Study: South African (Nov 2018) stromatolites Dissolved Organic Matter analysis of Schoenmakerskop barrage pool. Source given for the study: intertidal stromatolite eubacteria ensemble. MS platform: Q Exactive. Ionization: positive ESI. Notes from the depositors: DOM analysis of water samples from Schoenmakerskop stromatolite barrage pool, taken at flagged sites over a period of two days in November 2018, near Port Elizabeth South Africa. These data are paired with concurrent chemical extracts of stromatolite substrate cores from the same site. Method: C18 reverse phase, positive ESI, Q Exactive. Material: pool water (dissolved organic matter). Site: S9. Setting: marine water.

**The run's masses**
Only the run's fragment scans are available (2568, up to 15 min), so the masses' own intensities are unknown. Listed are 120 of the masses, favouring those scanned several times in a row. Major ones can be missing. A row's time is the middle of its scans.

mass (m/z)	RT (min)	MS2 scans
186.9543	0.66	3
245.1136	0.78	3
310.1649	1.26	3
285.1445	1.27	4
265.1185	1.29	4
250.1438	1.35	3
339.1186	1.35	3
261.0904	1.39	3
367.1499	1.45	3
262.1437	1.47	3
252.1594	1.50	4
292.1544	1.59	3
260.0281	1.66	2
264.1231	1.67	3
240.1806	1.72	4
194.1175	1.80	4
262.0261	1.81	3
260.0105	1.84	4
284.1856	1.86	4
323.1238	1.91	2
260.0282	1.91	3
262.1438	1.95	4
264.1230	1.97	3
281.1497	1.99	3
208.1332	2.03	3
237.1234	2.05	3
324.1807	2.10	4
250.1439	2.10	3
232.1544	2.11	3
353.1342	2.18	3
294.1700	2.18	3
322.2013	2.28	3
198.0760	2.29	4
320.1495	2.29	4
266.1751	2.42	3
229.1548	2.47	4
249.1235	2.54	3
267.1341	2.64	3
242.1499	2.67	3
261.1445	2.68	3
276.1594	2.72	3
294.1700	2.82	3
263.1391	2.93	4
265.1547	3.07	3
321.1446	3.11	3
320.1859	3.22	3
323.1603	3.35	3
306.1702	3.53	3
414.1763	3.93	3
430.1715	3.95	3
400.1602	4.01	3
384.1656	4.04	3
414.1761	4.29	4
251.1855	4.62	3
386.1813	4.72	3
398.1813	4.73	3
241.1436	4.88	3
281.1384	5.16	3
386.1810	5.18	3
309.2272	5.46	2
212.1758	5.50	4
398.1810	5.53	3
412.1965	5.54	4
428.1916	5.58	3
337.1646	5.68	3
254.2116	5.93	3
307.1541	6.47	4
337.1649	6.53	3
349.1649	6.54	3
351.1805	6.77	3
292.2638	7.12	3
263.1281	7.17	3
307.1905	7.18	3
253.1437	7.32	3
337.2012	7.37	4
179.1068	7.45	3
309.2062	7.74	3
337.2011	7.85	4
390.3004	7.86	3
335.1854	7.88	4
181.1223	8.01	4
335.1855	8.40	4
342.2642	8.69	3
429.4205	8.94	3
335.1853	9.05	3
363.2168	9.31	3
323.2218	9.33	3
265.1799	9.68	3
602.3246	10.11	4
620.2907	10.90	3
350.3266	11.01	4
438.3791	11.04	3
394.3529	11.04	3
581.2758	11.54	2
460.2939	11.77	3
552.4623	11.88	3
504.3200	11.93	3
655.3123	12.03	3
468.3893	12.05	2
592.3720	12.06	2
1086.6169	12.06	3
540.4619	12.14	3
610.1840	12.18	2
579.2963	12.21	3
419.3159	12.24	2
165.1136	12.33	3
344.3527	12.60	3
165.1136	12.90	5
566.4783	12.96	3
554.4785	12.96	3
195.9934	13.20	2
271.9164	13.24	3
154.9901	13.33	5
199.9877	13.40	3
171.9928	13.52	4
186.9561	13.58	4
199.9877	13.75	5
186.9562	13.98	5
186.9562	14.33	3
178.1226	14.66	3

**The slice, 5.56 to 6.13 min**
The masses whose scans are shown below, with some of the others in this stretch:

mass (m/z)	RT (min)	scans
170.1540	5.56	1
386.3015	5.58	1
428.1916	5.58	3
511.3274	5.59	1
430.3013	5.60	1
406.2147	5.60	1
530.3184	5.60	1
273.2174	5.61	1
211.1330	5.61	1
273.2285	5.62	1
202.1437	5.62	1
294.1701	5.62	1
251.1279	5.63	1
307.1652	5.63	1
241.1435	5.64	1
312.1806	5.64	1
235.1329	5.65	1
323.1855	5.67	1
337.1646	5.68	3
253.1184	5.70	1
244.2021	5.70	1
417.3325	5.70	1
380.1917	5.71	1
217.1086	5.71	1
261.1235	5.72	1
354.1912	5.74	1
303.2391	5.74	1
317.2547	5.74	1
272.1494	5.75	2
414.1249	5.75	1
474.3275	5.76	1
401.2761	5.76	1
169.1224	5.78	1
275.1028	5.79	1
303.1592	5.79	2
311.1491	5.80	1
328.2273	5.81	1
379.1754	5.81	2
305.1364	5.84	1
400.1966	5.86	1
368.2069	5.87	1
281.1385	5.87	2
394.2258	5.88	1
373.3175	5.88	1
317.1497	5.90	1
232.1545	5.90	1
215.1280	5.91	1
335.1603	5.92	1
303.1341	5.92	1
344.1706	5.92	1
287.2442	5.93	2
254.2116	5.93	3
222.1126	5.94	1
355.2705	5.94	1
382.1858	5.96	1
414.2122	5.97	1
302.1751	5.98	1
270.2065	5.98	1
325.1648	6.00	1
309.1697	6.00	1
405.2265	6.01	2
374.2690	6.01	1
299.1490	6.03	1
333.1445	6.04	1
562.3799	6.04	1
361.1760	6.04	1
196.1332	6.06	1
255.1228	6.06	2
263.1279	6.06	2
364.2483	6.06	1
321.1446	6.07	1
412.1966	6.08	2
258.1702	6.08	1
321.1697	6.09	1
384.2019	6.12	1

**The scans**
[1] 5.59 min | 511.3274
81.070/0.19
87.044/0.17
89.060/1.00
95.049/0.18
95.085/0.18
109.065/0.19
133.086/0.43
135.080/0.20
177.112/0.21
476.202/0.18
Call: Small ions: 135.080 C9H11O+, 133.086 C6H13O3+, 109.065 C7H9O+, 95.085 C7H11+, 95.049 C6H7O+, 89.060 C4H9O2+, 87.044 C4H7O2+, 81.070 C6H9+. Possible markers: 133.086 (polyethylene glycol unit), 89.060 (polyethylene glycol unit).

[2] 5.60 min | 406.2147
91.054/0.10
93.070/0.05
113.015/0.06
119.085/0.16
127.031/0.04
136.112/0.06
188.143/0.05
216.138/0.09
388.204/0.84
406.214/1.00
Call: C23H33ClNO3+; most likely C23H32ClNO3 as [M+H]+. No structure assigned.
Peaks:
  406.214 = C23H33ClNO3+ precursor
  388.204 = C23H31ClNO2+
  216.138 = C14H18NO+
  188.143 = C13H18N+
  136.112 = C9H14N+
  127.031 = C7H8Cl+
  119.085 = C9H11+
  113.015 = C6H6Cl+
  93.070 = C7H9+
  91.054 = C7H7+
Candidates for C23H32ClNO3 [M+H]+, with the chance of each:
  halichlorine, CC1C=CC(O)C=C(Cl)CCOC(=O)C2=CCC3CCCC4(CCCC14)N3C2 0.19
  none of these 0.81

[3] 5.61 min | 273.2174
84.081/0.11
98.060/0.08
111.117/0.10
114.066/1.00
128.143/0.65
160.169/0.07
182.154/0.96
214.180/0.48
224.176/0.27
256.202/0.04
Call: Mass differences fit C3H9NO2 to 182.154. Small ions: 160.169 C9H22NO+, 128.143 C8H18N+, 111.117 C8H15+, 98.060 C5H8NO+, 84.081 C5H10N+.

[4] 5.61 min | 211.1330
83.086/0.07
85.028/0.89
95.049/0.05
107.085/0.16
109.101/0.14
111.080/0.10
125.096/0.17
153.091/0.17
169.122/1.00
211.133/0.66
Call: Composition C12H19O3+; not identified further.
Peaks:
  211.133 = C12H19O3+ precursor
  169.122 = C10H17O2+
  153.091 = C9H13O2+
  125.096 = C8H13O+
  111.080 = C7H11O+
  109.101 = C8H13+
  107.085 = C8H11+
  95.049 = C6H7O+
  85.028 = C4H5O2+
  83.086 = C6H11+

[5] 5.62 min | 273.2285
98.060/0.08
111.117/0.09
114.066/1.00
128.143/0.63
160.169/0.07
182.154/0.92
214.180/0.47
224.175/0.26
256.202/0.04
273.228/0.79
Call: C13H29N4O2+; most likely C13H28N4O2 as [M+H]+. No structure assigned.
Peaks:
  273.228 = C13H29N4O2+ precursor
  256.202 = C13H26N3O2+
  224.175 = C12H22N3O+
  214.180 = C12H24NO2+
  182.154 = C11H20NO+
  160.169 = C9H22NO+
  128.143 = C8H18N+
  114.066 = C4H8N3O+
  111.117 = C8H15+
  98.060 = C5H8NO+

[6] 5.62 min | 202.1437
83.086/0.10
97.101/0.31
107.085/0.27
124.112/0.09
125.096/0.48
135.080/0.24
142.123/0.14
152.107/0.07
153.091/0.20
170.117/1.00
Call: Composition C10H20NO3+; not identified further. Class: Fatty Acyls.
Peaks:
  170.117 = C9H16NO2+
  153.091 = C9H13O2+
  152.107 = C9H14NO+
  142.123 = C8H16NO+
  135.080 = C9H11O+
  125.096 = C8H13O+
  124.112 = C8H14N+
  107.085 = C8H11+
  97.101 = C7H13+
  83.086 = C6H11+

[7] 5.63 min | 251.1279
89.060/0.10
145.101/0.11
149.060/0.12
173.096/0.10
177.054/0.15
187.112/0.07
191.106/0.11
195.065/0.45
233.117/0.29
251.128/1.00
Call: C14H19O4+; most likely C14H18O4 as [M+H]+. No structure assigned.
Peaks:
  251.128 = C14H19O4+ precursor
  233.117 = C14H17O3+
  195.065 = C10H11O4+
  191.106 = C12H15O2+
  187.112 = C13H15O+
  177.054 = C10H9O3+
  173.096 = C12H13O+
  149.060 = C9H9O2+
  145.101 = C11H13+

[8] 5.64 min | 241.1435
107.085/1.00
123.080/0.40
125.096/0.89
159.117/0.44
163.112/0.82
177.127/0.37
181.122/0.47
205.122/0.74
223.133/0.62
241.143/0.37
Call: C13H21O4+; most likely C13H20O4 as [M+H]+. No structure assigned.
Peaks:
  241.143 = C13H21O4+ precursor
  223.133 = C13H19O3+
  205.122 = C13H17O2+
  181.122 = C11H17O2+
  177.127 = C12H17O+
  163.112 = C11H15O+
  159.117 = C12H15+
  125.096 = C8H13O+
  123.080 = C8H11O+
  107.085 = C8H11+

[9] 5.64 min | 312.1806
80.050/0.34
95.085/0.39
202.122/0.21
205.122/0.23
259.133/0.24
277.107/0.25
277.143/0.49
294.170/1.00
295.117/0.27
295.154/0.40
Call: Precursor ion composition C16H26NO5+; no structure assigned.
Peaks:
  295.154 = C16H23O5+
  294.170 = C16H24NO4+
  277.143 = C16H21O4+
  259.133 = C16H19O3+
  205.122 = C13H17O2+
  202.122 = C13H16NO+
  95.085 = C7H11+
  80.050 = C5H6N+

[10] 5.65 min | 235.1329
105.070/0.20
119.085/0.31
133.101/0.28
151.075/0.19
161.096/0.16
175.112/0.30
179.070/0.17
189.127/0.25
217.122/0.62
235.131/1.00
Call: Composition C14H19O3+; not identified further.
Peaks:
  235.131 = C14H19O3+ precursor
  217.122 = C14H17O2+
  189.127 = C13H17O+
  179.070 = C10H11O3+
  175.112 = C12H15O+
  161.096 = C11H13O+
  151.075 = C9H11O2+
  133.101 = C10H13+
  119.085 = C9H11+
  105.070 = C8H9+

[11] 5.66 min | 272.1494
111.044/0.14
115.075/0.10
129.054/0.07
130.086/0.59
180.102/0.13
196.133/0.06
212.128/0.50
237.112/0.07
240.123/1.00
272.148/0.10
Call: Composition C13H22NO5+; not identified further.
Peaks:
  272.148 = C13H22NO5+ precursor
  240.123 = C12H18NO4+
  237.112 = C13H17O4+
  212.128 = C11H18NO3+
  196.133 = C11H18NO2+
  180.102 = C10H14NO2+
  130.086 = C6H12NO2+
  129.054 = C6H9O3+
  115.075 = C6H11O2+
  111.044 = C6H7O2+

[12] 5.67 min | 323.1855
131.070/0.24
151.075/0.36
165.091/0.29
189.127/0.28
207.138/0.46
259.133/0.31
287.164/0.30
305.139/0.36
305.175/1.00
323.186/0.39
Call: C18H27O5+; most likely C18H26O5 as [M+H]+. No structure assigned.
Peaks:
  323.186 = C18H27O5+ precursor
  305.175 = C18H25O4+
  287.164 = C18H23O3+
  259.133 = C16H19O3+
  207.138 = C13H19O2+
  189.127 = C13H17O+
  165.091 = C10H13O2+
  151.075 = C9H11O2+
  131.070 = C6H11O3+

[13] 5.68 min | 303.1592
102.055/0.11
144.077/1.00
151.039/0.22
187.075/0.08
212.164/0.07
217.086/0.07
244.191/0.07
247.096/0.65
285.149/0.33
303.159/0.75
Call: Composition C18H23O4+; not identified further.
Peaks:
  303.159 = C18H23O4+ precursor
  285.149 = C18H21O3+
  247.096 = C14H15O4+
  217.086 = C13H13O3+
  187.075 = C12H11O2+
  151.039 = C8H7O3+

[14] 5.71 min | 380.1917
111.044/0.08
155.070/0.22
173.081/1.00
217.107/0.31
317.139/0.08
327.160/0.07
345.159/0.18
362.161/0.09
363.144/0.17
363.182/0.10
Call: Ion formula probably C16H30NO9+. This spectrum alone may not be enough to confirm it.
Peaks:
  217.107 = C10H17O5+
  173.081 = C8H13O4+
  155.070 = C8H11O3+
  111.044 = C6H7O2+
Candidates for C16H26O9 [M+NH4]+, with the chance of each:
  CC(O)CC(=O)OC(C)CC(=O)OC(C)CC(=O)OC(C)CC(=O)O 0.15
  none of these 0.85

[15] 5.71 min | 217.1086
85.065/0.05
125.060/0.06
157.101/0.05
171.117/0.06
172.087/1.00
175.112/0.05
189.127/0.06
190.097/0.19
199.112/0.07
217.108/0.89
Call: C11H13N4O+; most likely C11H12N4O as [M+H]+. No structure assigned.
Peaks:
  217.108 = C11H13N4O+ precursor
  190.097 = C10H12N3O+
  172.087 = C10H10N3+
  85.065 = C5H9O+

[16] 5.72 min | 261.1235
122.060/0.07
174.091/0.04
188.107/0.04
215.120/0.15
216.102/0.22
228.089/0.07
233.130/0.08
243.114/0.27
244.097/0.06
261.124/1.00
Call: C14H17N2O3+; most likely C14H16N2O3 as [M+H]+. No structure assigned.
Peaks:
  261.124 = C14H17N2O3+ precursor
  244.097 = C14H14NO3+
  228.089 = C13H12N2O2+•
  216.102 = C13H14NO2+
  188.107 = C12H14NO+
  174.091 = C11H12NO+
  122.060 = C7H8NO+

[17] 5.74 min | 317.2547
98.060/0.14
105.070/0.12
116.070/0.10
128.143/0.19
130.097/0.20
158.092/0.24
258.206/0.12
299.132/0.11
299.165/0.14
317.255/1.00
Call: Small ions: 158.092 C6H12N3O2+, 130.097 C5H12N3O+, 128.143 C8H18N+, 116.070 C5H10NO2+, 105.070 C8H9+, 98.060 C5H8NO+. Formula candidates: C15H33N4O3+, score 0.16.

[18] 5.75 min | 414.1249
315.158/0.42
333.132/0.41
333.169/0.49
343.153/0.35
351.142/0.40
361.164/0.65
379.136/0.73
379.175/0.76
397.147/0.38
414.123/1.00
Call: Not annotated.

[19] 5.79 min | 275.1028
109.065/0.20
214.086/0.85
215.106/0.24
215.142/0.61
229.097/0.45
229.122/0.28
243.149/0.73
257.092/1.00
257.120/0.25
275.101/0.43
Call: C14H15N2O4+; most likely C14H14N2O4 as [M+H]+. No structure assigned. A better scan would help confirm this.
Peaks:
  275.101 = C14H15N2O4+ precursor
  257.092 = C14H13N2O3+
  229.097 = C13H13N2O2+
  214.086 = C13H12NO2+
  109.065 = C7H9O+

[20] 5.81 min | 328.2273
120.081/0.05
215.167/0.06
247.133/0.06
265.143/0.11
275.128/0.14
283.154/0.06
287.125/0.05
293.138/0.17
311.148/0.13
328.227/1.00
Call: Small ions: 120.081 C8H10N+. Possible markers: 120.081 (phenylalanine immonium).

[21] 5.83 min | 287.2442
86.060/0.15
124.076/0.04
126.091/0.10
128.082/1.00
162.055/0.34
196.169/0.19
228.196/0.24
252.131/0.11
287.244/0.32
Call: C14H31N4O2+; most likely C14H30N4O2 as [M+H]+. No structure assigned.
Peaks:
  287.244 = C14H31N4O2+ precursor
  228.196 = C13H26NO2+
  196.169 = C12H22NO+
  128.082 = C5H10N3O+
  126.091 = C7H12NO+
  124.076 = C7H10NO+
  86.060 = C4H8NO+

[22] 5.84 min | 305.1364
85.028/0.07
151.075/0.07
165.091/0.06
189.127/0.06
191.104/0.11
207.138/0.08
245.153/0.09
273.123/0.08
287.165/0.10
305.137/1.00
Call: C15H22NaO5+; most likely C15H22O5 as [M+Na]+. No structure assigned. This ion alone may not settle the call.
Peaks:
  305.137 = C15H22NaO5+ precursor
  207.138 = C13H19O2+
  191.104 = C10H16NaO2+
  189.127 = C13H17O+
  165.091 = C10H13O2+
  151.075 = C9H11O2+
  85.028 = C4H5O2+

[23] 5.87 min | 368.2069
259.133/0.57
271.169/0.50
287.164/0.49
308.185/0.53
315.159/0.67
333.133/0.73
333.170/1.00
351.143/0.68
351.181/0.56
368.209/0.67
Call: Mass differences fit NH3 to 351.181, H2O + NH3 to 333.170, C2H4O2 to 308.185.

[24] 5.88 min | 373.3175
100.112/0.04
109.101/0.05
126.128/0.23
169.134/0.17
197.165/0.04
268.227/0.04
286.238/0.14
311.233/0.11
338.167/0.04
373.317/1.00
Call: Small ions: 169.134 C9H17N2O+, 126.128 C8H16N+, 109.101 C8H13+, 100.112 C6H14N+. Formula candidates: C19H41N4O3+, score 0.25.

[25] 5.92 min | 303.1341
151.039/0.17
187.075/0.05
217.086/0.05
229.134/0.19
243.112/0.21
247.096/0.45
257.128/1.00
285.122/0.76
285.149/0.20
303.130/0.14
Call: C16H19N2O4+; most likely C16H18N2O4 as [M+H]+. No structure assigned.
Peaks:
  303.130 = C16H19N2O4+ precursor
  257.128 = C15H17N2O2+
  247.096 = C14H15O4+
  243.112 = C14H15N2O2+
  229.134 = C14H17N2O+
  217.086 = C13H13O3+
  187.075 = C12H11O2+
  151.039 = C8H7O3+
Candidates for C16H18N2O4 [M+H]+, with the chance of each:
  C=CC1=C(C)C(=CC2=C(C)C(CCC(=O)O)C(=O)N2)NC1=O 0.08
  CCC1=C(C)C(=O)NC1=CC1=NC(=O)C(CCC(=O)O)=C1C (in silico) 0.03
  none of these 0.89

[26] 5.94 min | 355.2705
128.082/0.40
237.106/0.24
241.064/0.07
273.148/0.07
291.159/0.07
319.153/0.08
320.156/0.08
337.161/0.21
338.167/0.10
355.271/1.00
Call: Small ions: 128.082 C5H10N3O+.

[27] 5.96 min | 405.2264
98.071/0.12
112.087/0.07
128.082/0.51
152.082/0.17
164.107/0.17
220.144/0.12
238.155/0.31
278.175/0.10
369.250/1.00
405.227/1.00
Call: Mass differences fit HCl to 369.250. Small ions: 164.107 C10H14NO+, 152.082 C7H10N3O+, 128.082 C5H10N3O+, 112.087 C5H10N3+, 98.071 C4H8N3+.

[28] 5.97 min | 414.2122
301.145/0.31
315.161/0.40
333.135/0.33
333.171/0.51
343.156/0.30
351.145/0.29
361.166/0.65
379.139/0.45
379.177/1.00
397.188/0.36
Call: Composition C20H32NO8+; not identified further. A better scan would help confirm this.

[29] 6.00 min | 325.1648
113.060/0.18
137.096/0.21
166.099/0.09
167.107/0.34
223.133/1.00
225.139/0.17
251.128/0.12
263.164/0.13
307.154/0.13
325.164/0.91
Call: Tentatively Cc1oc(C(C)C(=O)C(C)C(O)C(C)C(=O)O)c(C)c(=O)c1C or a related isomer (C17H24O6, [M+H]+).
Peaks:
  325.164 = C17H25O6+ precursor
  307.154 = C17H23O5+
  263.164 = C16H23O3+
  251.128 = C14H19O4+
  223.133 = C13H19O3+
  167.107 = C10H15O2+
  137.096 = C9H13O+
  113.060 = C6H9O2+
Candidates for C17H24O6 [M+H]+, with the chance of each:
  Cc1oc(C(C)C(=O)C(C)C(O)C(C)C(=O)O)c(C)c(=O)c1C 0.25
  none of these 0.75

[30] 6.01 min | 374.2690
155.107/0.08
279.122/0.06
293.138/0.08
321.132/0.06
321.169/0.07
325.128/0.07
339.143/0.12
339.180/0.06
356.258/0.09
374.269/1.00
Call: Ion formula probably C23H36NO3+.
Peaks:
  374.269 = C23H36NO3+ precursor
  356.258 = C23H34NO2+
  155.107 = C9H15O2+

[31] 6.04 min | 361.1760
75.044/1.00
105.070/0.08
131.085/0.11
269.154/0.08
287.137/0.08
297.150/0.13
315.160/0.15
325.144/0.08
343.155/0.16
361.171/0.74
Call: Small ions: 131.085 C10H11+, 105.070 C8H9+, 75.044 C3H7O2+. Formula candidates: C19H25N2O5+, score 0.33.

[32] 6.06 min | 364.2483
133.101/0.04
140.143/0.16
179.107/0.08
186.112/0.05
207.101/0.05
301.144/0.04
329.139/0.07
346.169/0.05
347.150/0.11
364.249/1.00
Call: Small ions: 140.143 C9H18N+, 133.101 C10H13+.

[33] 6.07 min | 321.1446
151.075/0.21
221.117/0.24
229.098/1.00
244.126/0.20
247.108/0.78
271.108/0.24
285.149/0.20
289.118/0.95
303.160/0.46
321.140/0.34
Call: C16H21N2O5+; most likely C16H20N2O5 as [M+H]+. No structure assigned.
Peaks:
  289.118 = C15H17N2O4+
  271.108 = C15H15N2O3+
  247.108 = C13H15N2O3+
  229.098 = C13H13N2O2+
  221.117 = C13H17O3+
  151.075 = C9H11O2+

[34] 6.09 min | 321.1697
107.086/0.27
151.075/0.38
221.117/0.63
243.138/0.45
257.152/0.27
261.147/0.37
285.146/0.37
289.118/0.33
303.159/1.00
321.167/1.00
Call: Mass differences fit H2O to 303.159. Small ions: 151.075 C9H11O2+, 107.086 C8H11+.

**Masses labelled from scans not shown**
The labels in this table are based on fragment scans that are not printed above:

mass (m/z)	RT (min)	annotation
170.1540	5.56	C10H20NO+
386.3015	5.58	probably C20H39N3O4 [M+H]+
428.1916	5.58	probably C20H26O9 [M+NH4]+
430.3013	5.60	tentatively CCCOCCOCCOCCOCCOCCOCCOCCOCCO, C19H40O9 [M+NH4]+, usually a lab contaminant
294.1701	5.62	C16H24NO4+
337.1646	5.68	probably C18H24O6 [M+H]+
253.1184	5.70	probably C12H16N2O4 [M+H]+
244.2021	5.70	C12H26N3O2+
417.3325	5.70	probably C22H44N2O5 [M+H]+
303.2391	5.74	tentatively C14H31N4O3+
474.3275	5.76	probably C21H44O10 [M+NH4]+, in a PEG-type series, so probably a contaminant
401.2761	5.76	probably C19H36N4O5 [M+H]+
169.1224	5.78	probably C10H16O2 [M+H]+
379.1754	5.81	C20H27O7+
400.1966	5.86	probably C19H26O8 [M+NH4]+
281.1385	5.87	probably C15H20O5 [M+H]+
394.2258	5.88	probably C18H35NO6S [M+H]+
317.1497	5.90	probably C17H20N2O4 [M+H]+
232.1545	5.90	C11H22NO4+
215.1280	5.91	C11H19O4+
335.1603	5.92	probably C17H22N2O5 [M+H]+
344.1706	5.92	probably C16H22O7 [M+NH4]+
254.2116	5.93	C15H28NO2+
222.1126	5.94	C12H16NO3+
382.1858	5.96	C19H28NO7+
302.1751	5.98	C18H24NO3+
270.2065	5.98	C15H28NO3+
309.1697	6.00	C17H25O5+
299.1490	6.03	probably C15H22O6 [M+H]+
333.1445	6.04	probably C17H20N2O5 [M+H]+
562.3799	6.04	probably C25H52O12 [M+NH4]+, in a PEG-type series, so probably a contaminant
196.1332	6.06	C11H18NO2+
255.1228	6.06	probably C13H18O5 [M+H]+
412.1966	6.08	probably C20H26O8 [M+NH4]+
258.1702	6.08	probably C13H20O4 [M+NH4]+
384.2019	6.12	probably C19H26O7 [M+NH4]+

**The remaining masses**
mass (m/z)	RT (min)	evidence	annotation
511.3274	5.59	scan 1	not assigned
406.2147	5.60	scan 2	probably C23H32ClNO3 [M+H]+
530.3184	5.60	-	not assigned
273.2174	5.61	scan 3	not assigned
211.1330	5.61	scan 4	C12H19O3+
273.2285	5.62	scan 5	probably C13H28N4O2 [M+H]+
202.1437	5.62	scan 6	C10H20NO3+
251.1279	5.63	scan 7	probably C14H18O4 [M+H]+
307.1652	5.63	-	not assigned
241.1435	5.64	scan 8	probably C13H20O4 [M+H]+
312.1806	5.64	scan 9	C16H26NO5+
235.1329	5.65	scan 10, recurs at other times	C14H19O3+ (perhaps background, or a peak's tail)
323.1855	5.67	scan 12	probably C18H26O5 [M+H]+
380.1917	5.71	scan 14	tentatively C16H30NO9+
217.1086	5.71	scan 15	probably C11H12N4O [M+H]+
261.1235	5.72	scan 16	probably C14H16N2O3 [M+H]+
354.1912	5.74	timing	probably [M+NH4]+ of the molecule that gives 337.1646 (C18H24O6)
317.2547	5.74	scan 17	not assigned
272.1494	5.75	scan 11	C13H22NO5+
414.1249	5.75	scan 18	not assigned
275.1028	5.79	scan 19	probably C14H14N2O4 [M+H]+
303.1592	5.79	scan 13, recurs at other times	C18H23O4+ (perhaps background, or a peak's tail)
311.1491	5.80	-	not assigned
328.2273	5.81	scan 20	not assigned
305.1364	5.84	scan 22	probably C15H22O5 [M+Na]+
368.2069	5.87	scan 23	not assigned
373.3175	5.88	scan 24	not assigned
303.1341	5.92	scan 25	probably C16H18N2O4 [M+H]+
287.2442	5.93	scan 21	probably C14H30N4O2 [M+H]+
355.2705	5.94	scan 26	not assigned
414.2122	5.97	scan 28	probably C20H32NO8+
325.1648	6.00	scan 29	tentatively Cc1oc(C(C)C(=O)C(C)C(O)C(C)C(=O)O)c(C)c(=O)c1C or an isomer, C17H24O6 [M+H]+
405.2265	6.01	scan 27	not assigned
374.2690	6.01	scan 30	tentatively C23H36NO3+
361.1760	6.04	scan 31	not assigned
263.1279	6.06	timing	probably [M+H-2H2O]+ of the molecule that gives 299.1490 (C15H22O6)
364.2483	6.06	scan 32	not assigned
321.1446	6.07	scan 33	probably C16H20N2O5 [M+H]+
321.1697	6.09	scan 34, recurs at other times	not assigned (perhaps background, or a peak's tail)

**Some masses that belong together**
- At 5.68 min, 2 masses probably come from one molecule, C18H24O6: 337.1646 [M+H]+ and 354.1912 [M+NH4]+.
- At 6.03 min, 2 masses probably come from one molecule, C15H22O6: 299.1490 [M+H]+ and 263.1279 [M+H-2H2O]+.